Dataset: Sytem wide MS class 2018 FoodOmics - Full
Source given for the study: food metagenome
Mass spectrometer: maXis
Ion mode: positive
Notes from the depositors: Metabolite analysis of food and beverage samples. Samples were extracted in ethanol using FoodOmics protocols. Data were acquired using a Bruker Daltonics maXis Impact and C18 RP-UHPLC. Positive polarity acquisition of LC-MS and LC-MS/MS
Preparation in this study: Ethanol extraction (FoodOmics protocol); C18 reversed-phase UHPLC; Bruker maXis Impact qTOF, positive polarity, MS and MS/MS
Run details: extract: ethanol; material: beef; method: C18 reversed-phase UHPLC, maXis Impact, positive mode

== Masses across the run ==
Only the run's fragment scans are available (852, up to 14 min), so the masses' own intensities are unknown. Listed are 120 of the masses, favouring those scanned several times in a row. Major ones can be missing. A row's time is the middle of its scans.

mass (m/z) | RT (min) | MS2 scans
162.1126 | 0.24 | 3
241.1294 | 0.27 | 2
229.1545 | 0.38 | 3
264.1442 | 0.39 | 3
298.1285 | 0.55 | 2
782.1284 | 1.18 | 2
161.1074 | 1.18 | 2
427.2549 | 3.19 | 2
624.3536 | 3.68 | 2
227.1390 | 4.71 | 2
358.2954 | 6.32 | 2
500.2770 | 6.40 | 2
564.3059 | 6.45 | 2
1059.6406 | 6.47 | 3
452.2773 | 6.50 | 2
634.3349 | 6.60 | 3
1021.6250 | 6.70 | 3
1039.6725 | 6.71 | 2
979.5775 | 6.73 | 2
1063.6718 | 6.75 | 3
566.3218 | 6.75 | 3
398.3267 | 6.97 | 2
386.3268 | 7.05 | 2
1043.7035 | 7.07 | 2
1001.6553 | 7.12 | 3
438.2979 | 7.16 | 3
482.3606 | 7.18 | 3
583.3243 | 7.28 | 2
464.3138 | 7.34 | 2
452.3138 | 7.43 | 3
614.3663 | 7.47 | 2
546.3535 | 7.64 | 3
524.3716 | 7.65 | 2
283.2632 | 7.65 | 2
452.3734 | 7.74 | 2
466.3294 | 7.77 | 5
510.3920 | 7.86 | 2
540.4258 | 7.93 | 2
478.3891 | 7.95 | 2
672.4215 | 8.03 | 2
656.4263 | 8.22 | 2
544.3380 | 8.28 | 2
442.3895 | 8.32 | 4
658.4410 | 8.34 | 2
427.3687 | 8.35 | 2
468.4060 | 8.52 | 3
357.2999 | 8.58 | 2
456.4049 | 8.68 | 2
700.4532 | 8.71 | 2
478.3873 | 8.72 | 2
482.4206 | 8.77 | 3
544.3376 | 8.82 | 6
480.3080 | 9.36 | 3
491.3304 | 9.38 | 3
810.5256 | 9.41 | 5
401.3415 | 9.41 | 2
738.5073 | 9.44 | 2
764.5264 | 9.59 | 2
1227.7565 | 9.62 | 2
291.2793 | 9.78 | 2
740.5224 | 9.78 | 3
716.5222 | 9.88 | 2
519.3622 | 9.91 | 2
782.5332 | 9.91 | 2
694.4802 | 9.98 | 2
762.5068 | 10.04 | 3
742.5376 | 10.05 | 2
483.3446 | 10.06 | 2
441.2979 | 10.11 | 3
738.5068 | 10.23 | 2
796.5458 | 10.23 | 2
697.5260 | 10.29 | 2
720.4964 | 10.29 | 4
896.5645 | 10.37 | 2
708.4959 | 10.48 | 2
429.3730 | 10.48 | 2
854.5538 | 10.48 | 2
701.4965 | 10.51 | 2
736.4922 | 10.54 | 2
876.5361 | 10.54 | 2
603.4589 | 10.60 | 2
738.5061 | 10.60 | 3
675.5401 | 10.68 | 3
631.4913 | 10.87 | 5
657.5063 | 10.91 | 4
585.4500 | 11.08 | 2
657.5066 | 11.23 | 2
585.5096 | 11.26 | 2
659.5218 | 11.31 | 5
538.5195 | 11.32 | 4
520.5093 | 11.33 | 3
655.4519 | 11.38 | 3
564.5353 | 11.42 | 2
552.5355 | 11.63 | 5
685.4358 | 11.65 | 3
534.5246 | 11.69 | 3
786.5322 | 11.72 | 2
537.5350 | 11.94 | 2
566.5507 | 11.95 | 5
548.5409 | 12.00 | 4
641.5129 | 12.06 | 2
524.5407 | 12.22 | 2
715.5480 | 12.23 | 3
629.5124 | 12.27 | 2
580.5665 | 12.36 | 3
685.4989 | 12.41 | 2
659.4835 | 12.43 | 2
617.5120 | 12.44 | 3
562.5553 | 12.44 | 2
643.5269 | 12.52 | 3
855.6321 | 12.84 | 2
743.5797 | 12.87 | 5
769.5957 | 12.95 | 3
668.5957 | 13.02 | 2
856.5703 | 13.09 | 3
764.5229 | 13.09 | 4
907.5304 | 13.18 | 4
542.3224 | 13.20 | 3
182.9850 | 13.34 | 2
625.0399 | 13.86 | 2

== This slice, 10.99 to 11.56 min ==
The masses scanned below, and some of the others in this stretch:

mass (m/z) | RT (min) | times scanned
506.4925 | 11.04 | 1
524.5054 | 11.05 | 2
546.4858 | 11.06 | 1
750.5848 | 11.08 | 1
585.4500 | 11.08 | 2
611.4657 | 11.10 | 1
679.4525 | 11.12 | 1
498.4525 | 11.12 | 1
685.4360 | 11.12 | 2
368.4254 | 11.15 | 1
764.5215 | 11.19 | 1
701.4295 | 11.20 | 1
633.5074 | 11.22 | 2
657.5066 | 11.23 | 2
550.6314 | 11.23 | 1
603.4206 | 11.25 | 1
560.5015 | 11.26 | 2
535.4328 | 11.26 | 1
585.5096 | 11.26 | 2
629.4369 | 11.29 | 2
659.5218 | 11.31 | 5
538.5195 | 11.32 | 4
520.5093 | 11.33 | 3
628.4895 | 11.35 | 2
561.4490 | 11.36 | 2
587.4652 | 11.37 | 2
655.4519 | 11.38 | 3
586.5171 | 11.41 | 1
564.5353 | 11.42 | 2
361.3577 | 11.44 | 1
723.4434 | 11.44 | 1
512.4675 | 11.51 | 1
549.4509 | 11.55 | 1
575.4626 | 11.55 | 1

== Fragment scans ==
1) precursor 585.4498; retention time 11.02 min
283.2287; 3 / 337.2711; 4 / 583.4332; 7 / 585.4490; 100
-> Tentative composition C35H62NaO5+.

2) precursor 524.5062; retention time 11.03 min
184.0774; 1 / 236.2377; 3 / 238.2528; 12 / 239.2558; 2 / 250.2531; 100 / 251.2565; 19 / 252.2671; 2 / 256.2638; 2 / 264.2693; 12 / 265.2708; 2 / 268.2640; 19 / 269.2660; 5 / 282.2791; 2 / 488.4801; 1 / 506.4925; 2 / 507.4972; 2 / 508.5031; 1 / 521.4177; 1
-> Likely formula C33H65NO3 ([M+H]+, ion C33H66NO3+). (p = 1.00). Class: Sphingolipids.
Annotated peaks:
- m/z 238.2528 C16H32N+
- m/z 250.2531 C17H32N+
- m/z 264.2693 C18H34N+
- m/z 268.2640 C17H34NO+

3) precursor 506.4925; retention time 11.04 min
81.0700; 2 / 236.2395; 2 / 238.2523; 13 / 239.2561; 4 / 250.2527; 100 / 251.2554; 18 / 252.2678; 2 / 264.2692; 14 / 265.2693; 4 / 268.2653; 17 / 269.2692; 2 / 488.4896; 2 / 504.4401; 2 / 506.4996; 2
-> Composition C33H64NO2+; not identified further.

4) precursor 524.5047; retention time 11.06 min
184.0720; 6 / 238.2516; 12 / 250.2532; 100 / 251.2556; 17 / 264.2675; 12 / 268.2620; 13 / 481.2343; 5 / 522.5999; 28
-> Tentative composition C33H66NO3+. Another ion of the same compound would help confirm this. (p = 0.60).
Annotated peaks:
- m/z 250.2532 C17H32N+

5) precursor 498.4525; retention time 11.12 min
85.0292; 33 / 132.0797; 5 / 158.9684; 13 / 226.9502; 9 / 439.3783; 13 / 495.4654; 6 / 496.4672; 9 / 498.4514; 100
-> Tentative composition C30H60NO4+. (p = 0.81). Class: Fatty Acyls.
Annotated peaks:
- m/z 85.0292 C4H5O2+
- m/z 439.3783 C27H51O4+ loss of C3H9N
- m/z 498.4514 C30H60NO4+ precursor

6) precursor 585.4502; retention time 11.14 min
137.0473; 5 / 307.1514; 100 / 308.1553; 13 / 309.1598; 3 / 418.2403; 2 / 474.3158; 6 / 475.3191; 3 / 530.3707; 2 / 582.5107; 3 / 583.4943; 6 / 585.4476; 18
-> Tentative composition C35H62NaO5+. This scan alone may not settle the call.

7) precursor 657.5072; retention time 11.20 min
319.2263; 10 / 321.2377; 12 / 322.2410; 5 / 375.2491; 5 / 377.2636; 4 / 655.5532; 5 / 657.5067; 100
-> Composition C39H70NaO6+; not identified further. This scan alone may not settle the call.

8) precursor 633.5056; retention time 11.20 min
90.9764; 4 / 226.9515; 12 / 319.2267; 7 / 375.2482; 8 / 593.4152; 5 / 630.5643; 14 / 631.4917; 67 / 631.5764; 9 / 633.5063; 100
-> Reads as inorganic or metal-containing ion. This scan alone may not settle the call. (p = 0.70)

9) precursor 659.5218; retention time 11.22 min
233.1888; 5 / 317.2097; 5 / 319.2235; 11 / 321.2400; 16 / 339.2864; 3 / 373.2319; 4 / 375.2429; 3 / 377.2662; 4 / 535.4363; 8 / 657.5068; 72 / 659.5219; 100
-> Composition C39H72NaO6+; not identified further.

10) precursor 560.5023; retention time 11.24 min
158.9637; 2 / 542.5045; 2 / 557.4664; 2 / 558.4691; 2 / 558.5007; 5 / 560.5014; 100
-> Composition C34H67NNaO3+; not identified further. Another ion of the same compound would help confirm this.

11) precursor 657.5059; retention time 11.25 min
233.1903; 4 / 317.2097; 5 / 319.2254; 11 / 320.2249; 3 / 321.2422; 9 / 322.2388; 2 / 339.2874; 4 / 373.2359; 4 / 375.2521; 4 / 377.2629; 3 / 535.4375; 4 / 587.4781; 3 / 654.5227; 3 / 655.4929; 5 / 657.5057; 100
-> Likely formula C39H70O6 ([M+Na]+, ion C39H70NaO6+). (p = 0.93).
Annotated peaks:
- m/z 233.1903 C16H25O+
- m/z 317.2097 C18H30NaO3+
- m/z 319.2254 C18H32NaO3+
- m/z 339.2874 C19H40NaO3+
- m/z 373.2359 C21H34NaO4+
- m/z 375.2521 C21H36NaO4+
- m/z 535.4375 C33H59O5+ loss of C6H11NaO
- m/z 657.5057 C39H70NaO6+ precursor

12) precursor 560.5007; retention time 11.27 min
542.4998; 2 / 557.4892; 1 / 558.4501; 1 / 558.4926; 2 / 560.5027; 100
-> Composition C34H67NNaO3+; not identified further. Another ion of the same compound would help confirm this.

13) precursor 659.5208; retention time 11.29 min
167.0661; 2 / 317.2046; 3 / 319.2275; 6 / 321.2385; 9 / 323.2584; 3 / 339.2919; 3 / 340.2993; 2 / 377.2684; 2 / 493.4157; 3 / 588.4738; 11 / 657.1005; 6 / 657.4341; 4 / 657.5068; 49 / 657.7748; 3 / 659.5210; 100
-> Composition C39H72NaO6+; not identified further.

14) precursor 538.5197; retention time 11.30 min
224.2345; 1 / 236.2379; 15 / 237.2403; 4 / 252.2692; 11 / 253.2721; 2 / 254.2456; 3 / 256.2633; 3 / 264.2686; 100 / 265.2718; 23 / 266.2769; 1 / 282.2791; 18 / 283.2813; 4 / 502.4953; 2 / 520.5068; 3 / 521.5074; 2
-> The fragments point to ceramide: Cer 18:1;O2/16:0, C34H67NO3, [M+H]+.
Annotated peaks:
- m/z 236.2379 C16H30N+
- m/z 252.2692 C17H34N+
- m/z 264.2686 C18H34N+
- m/z 282.2791 C18H36NO+

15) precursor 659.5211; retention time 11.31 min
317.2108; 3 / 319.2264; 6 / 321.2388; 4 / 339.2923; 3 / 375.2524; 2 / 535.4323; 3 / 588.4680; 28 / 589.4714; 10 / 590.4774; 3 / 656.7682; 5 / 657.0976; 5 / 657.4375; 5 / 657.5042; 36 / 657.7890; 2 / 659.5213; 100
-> Composition C39H72NaO6+; not identified further. This scan alone may not settle the call.

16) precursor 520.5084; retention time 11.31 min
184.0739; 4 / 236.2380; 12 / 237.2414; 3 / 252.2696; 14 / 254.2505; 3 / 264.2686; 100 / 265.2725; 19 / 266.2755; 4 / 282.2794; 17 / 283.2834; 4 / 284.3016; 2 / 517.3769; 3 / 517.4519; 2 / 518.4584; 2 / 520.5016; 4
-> Comes out with scan 14, and together they fit one molecule, C34H67NO3, as [M+H]+ there and [M+H-H2O]+ here. Fragments are those of a ceramide. Mass fits Cer 18:1;O2/16:0, C34H67NO3, as [M+H-H2O]+. Double-bond positions are not determined.
Annotated peaks:
- m/z 236.2380 C16H30N+
- m/z 252.2696 C17H34N+
- m/z 264.2686 C18H34N+
- m/z 282.2794 C18H36NO+

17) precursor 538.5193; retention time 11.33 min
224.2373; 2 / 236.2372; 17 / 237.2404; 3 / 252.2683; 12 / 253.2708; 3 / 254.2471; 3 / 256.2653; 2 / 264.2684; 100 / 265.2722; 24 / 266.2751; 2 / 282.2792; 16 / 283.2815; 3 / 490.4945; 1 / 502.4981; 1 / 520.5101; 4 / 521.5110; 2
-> [M+H]+ of Cer 18:1;O2/16:0, C34H67NO3 (rule-based lipid annotation).
Annotated peaks:
- m/z 236.2372 C16H30N+
- m/z 282.2792 C18H36NO+
- m/z 520.5101 C34H66NO2+ loss of H2O

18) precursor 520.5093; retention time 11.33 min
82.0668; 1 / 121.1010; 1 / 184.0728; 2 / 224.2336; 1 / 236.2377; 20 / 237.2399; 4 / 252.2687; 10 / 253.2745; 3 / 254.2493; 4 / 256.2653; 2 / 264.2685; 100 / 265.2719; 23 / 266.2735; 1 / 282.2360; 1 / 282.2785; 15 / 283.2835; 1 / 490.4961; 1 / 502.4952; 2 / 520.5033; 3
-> Appears at about the same time as scan 14, and together they fit one molecule, C34H67NO3, as [M+H]+ there and [M+H-H2O]+ here. Fragments are those of a ceramide. Mass fits Cer 18:1;O2/16:0, C34H67NO3, as [M+H-H2O]+.
Annotated peaks:
- m/z 236.2377 C16H30N+
- m/z 252.2687 C17H34N+
- m/z 264.2685 C18H34N+

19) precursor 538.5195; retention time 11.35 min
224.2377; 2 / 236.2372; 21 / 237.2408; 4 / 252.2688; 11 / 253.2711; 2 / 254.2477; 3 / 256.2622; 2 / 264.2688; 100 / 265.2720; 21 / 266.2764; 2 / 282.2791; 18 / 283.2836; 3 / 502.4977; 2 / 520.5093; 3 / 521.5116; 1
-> ceramide; Cer 18:1;O2/16:0; C34H67NO3; [M+H]+. Double-bond positions are not determined.
Annotated peaks:
- m/z 236.2372 C16H30N+
- m/z 252.2688 C17H34N+
- m/z 264.2688 C18H34N+

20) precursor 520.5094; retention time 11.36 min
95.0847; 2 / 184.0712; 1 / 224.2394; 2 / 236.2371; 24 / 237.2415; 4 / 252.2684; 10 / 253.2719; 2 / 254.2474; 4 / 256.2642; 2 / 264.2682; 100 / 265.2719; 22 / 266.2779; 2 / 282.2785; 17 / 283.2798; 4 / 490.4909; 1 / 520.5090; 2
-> Appears at about the same time as scan 14, and together they fit one molecule, C34H67NO3, as [M+H]+ there and [M+H-H2O]+ here. ceramide; Cer 18:1;O2/16:0; C34H67NO3; [M+H-H2O]+. Double-bond positions are not determined.
Annotated peaks:
- m/z 236.2371 C16H30N+
- m/z 520.5090 C34H66NO2+ precursor

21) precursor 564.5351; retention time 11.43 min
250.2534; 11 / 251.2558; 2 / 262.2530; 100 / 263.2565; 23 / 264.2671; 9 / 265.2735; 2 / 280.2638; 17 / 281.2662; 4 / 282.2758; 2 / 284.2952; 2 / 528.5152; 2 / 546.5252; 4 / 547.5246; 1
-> A weak lead: Cer 36:2;O2, C36H69NO3, [M+H]+. (p = 0.64).
Annotated peaks:
- m/z 250.2534 C17H32N+
- m/z 262.2530 C18H32N+
- m/z 280.2638 C18H34NO+
- m/z 546.5252 C36H68NO2+ loss of H2O

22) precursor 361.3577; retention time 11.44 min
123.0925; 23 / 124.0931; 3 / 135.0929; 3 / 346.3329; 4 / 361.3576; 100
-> Likely formula C24H45N2 ([M]+, ion C24H45N2+). (p = 0.89).
Chance of each structure for C24H45N2 [M]+:
- CCCCCCCCCCCCCCCCC[n+]1ccc(N(C)C)cc1 (in silico) 20%
- none of these 80%
Annotated peaks:
- m/z 123.0925 C7H11N2+
- m/z 135.0929 C8H11N2+
- m/z 361.3576 C24H45N2+ precursor

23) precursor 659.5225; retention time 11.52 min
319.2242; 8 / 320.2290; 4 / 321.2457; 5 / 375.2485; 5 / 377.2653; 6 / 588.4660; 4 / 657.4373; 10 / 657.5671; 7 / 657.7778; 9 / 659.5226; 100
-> Composition C39H72NaO6+; not identified further. This scan alone may not settle the call.

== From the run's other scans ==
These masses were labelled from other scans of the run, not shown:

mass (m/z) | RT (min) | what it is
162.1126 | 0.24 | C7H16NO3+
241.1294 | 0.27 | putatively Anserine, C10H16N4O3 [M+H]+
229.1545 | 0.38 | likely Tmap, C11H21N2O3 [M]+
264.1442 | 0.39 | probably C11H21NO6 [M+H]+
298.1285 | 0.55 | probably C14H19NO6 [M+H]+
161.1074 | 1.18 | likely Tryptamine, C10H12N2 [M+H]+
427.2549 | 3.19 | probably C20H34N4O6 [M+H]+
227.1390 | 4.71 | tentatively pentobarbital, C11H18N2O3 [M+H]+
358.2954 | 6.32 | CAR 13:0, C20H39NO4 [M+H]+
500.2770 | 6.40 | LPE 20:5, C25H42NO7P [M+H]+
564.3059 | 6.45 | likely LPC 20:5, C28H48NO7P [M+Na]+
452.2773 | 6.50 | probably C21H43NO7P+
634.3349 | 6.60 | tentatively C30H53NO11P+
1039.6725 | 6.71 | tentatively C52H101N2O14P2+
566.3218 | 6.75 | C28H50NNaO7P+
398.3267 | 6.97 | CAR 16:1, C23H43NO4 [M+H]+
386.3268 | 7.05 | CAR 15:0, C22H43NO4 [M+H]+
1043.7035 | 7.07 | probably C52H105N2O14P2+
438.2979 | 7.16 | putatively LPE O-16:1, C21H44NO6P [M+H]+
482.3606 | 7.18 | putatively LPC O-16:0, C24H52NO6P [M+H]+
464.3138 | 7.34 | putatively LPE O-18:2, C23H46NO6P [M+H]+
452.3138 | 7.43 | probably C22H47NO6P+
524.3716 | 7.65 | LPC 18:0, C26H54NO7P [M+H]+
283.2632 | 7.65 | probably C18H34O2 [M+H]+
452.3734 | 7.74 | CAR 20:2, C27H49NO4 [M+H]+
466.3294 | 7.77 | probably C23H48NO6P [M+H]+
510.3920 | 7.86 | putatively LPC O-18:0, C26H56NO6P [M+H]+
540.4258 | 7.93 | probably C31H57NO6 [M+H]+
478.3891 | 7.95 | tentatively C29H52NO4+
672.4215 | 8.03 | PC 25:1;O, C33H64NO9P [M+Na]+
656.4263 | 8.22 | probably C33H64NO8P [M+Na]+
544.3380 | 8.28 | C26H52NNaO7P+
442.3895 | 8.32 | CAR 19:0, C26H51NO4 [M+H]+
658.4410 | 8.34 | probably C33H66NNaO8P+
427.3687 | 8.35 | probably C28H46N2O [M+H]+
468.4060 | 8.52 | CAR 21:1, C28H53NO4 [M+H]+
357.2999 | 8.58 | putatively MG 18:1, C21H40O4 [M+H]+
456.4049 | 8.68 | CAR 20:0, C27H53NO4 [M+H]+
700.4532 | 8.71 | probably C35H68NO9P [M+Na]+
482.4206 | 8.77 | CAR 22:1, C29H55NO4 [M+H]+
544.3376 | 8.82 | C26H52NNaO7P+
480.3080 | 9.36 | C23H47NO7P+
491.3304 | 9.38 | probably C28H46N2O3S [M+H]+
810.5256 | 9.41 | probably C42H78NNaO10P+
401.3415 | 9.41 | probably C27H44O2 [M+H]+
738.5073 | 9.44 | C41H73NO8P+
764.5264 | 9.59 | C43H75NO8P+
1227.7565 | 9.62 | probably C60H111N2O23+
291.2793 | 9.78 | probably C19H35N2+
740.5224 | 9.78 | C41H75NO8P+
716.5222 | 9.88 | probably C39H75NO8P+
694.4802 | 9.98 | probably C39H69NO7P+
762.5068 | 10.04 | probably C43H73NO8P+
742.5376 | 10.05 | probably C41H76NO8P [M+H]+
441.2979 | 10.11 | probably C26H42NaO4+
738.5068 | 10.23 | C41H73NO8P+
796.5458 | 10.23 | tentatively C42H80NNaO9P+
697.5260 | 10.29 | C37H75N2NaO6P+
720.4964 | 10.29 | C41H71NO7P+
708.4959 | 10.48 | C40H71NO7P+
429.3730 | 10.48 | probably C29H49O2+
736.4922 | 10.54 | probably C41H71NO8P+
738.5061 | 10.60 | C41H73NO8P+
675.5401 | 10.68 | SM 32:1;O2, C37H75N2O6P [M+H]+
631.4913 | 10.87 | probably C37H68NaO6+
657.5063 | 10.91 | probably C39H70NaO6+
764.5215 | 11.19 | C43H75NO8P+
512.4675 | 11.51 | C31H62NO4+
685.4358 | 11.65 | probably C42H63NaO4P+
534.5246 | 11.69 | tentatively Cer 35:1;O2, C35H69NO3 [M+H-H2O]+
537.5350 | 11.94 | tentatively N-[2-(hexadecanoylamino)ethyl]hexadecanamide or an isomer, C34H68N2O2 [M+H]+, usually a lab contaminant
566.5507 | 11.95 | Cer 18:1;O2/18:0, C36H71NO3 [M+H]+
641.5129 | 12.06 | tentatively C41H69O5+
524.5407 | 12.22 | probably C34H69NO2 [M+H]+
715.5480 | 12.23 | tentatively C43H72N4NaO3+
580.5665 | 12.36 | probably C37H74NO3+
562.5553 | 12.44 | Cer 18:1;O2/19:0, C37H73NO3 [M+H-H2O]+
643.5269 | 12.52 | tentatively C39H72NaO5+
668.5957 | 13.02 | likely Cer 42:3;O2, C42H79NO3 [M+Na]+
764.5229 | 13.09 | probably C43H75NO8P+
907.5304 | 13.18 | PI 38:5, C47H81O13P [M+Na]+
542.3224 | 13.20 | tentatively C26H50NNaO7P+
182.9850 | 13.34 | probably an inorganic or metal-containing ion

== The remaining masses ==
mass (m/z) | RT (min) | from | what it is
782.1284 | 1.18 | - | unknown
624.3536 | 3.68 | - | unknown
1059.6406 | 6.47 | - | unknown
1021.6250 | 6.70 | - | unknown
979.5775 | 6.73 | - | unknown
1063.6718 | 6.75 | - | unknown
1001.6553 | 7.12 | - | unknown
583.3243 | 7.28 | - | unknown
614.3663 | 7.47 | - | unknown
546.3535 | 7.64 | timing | probably [M+Na]+ of the molecule that gives 524.3716 (LPC 18:0)
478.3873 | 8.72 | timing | probably [M+Na]+ of the molecule that gives 456.4049 (CAR 20:0)
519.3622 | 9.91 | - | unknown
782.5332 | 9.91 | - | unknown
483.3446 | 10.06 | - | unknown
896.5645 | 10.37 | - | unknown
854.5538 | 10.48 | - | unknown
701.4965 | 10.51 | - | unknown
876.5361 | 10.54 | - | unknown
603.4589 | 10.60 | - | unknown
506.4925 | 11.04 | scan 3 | probably C33H64NO2+
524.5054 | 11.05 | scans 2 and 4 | probably C33H65NO3 [M+H]+
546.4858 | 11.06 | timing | probably [M+Na]+ of the molecule that gives 524.5054 (C33H65NO3)
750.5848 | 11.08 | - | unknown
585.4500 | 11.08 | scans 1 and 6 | tentatively C35H62NaO5+
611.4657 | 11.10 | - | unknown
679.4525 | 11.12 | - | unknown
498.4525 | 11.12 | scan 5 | tentatively C30H60NO4+
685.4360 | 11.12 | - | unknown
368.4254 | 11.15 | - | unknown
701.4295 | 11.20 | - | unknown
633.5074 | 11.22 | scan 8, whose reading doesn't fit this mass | unknown
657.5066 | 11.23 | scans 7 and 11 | probably C39H70O6 [M+Na]+
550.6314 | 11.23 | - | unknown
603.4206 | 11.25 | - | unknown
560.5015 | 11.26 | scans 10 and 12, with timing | probably [M+Na]+ of the molecule that gives 538.5195 (Cer 18:1;O2/16:0)
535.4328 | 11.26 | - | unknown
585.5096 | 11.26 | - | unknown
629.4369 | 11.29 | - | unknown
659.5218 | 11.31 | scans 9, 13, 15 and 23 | probably C39H72NaO6+
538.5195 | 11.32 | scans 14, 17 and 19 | Cer 18:1;O2/16:0, C34H67NO3 [M+H]+
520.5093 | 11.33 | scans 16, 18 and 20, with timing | probably [M+H-H2O]+ of the molecule that gives 538.5195 (Cer 18:1;O2/16:0)
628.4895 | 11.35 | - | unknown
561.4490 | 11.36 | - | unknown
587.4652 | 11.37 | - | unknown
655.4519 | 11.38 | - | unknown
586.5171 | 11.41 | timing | probably [M+Na]+ of the molecule that gives 564.5353 (tentatively Cer 36:2;O2)
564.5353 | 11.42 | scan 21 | tentatively Cer 36:2;O2, C36H69NO3 [M+H]+
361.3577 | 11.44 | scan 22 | probably C24H45N2 [M]+
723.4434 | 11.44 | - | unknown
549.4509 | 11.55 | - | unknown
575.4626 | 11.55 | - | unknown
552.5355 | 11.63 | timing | probably [M+H]+ of the molecule that gives 534.5246 (tentatively Cer 35:1;O2)
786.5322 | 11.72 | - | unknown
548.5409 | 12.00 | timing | probably [M+H-H2O]+ of the molecule that gives 566.5507 (Cer 18:1;O2/18:0)
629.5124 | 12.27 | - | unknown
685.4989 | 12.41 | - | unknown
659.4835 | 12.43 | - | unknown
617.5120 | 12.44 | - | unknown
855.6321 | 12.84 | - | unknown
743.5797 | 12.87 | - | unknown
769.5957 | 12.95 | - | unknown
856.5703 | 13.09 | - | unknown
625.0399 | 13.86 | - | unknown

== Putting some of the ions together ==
- At 7.65 min, 2 masses probably come from one molecule, LPC 18:0 (C26H54NO7P): 524.3716 [M+H]+ and 546.3535 [M+Na]+.
- At 8.68 min, 2 masses probably come from one molecule, CAR 20:0 (C27H53NO4): 456.4049 [M+H]+ and 478.3873 [M+Na]+.
- At 11.05 min, 2 masses probably come from one molecule, C33H65NO3: 524.5054 [M+H]+ and 546.4858 [M+Na]+.
- At 11.32 min, 3 masses probably come from one molecule, Cer 18:1;O2/16:0 (C34H67NO3): 538.5195 [M+H]+, 560.5015 [M+Na]+ and 520.5093 [M+H-H2O]+.
- At 11.42 min, 2 masses probably come from one molecule, tentatively Cer 36:2;O2 (C36H69NO3): 564.5353 [M+H]+ and 586.5171 [M+Na]+.
- At 11.69 min, 2 masses probably come from one molecule, tentatively Cer 35:1;O2 (C35H69NO3): 534.5246 [M+H-H2O]+ and 552.5355 [M+H]+.
- At 11.95 min, 2 masses probably come from one molecule, Cer 18:1;O2/18:0 (C36H71NO3): 566.5507 [M+H]+ and 548.5409 [M+H-H2O]+.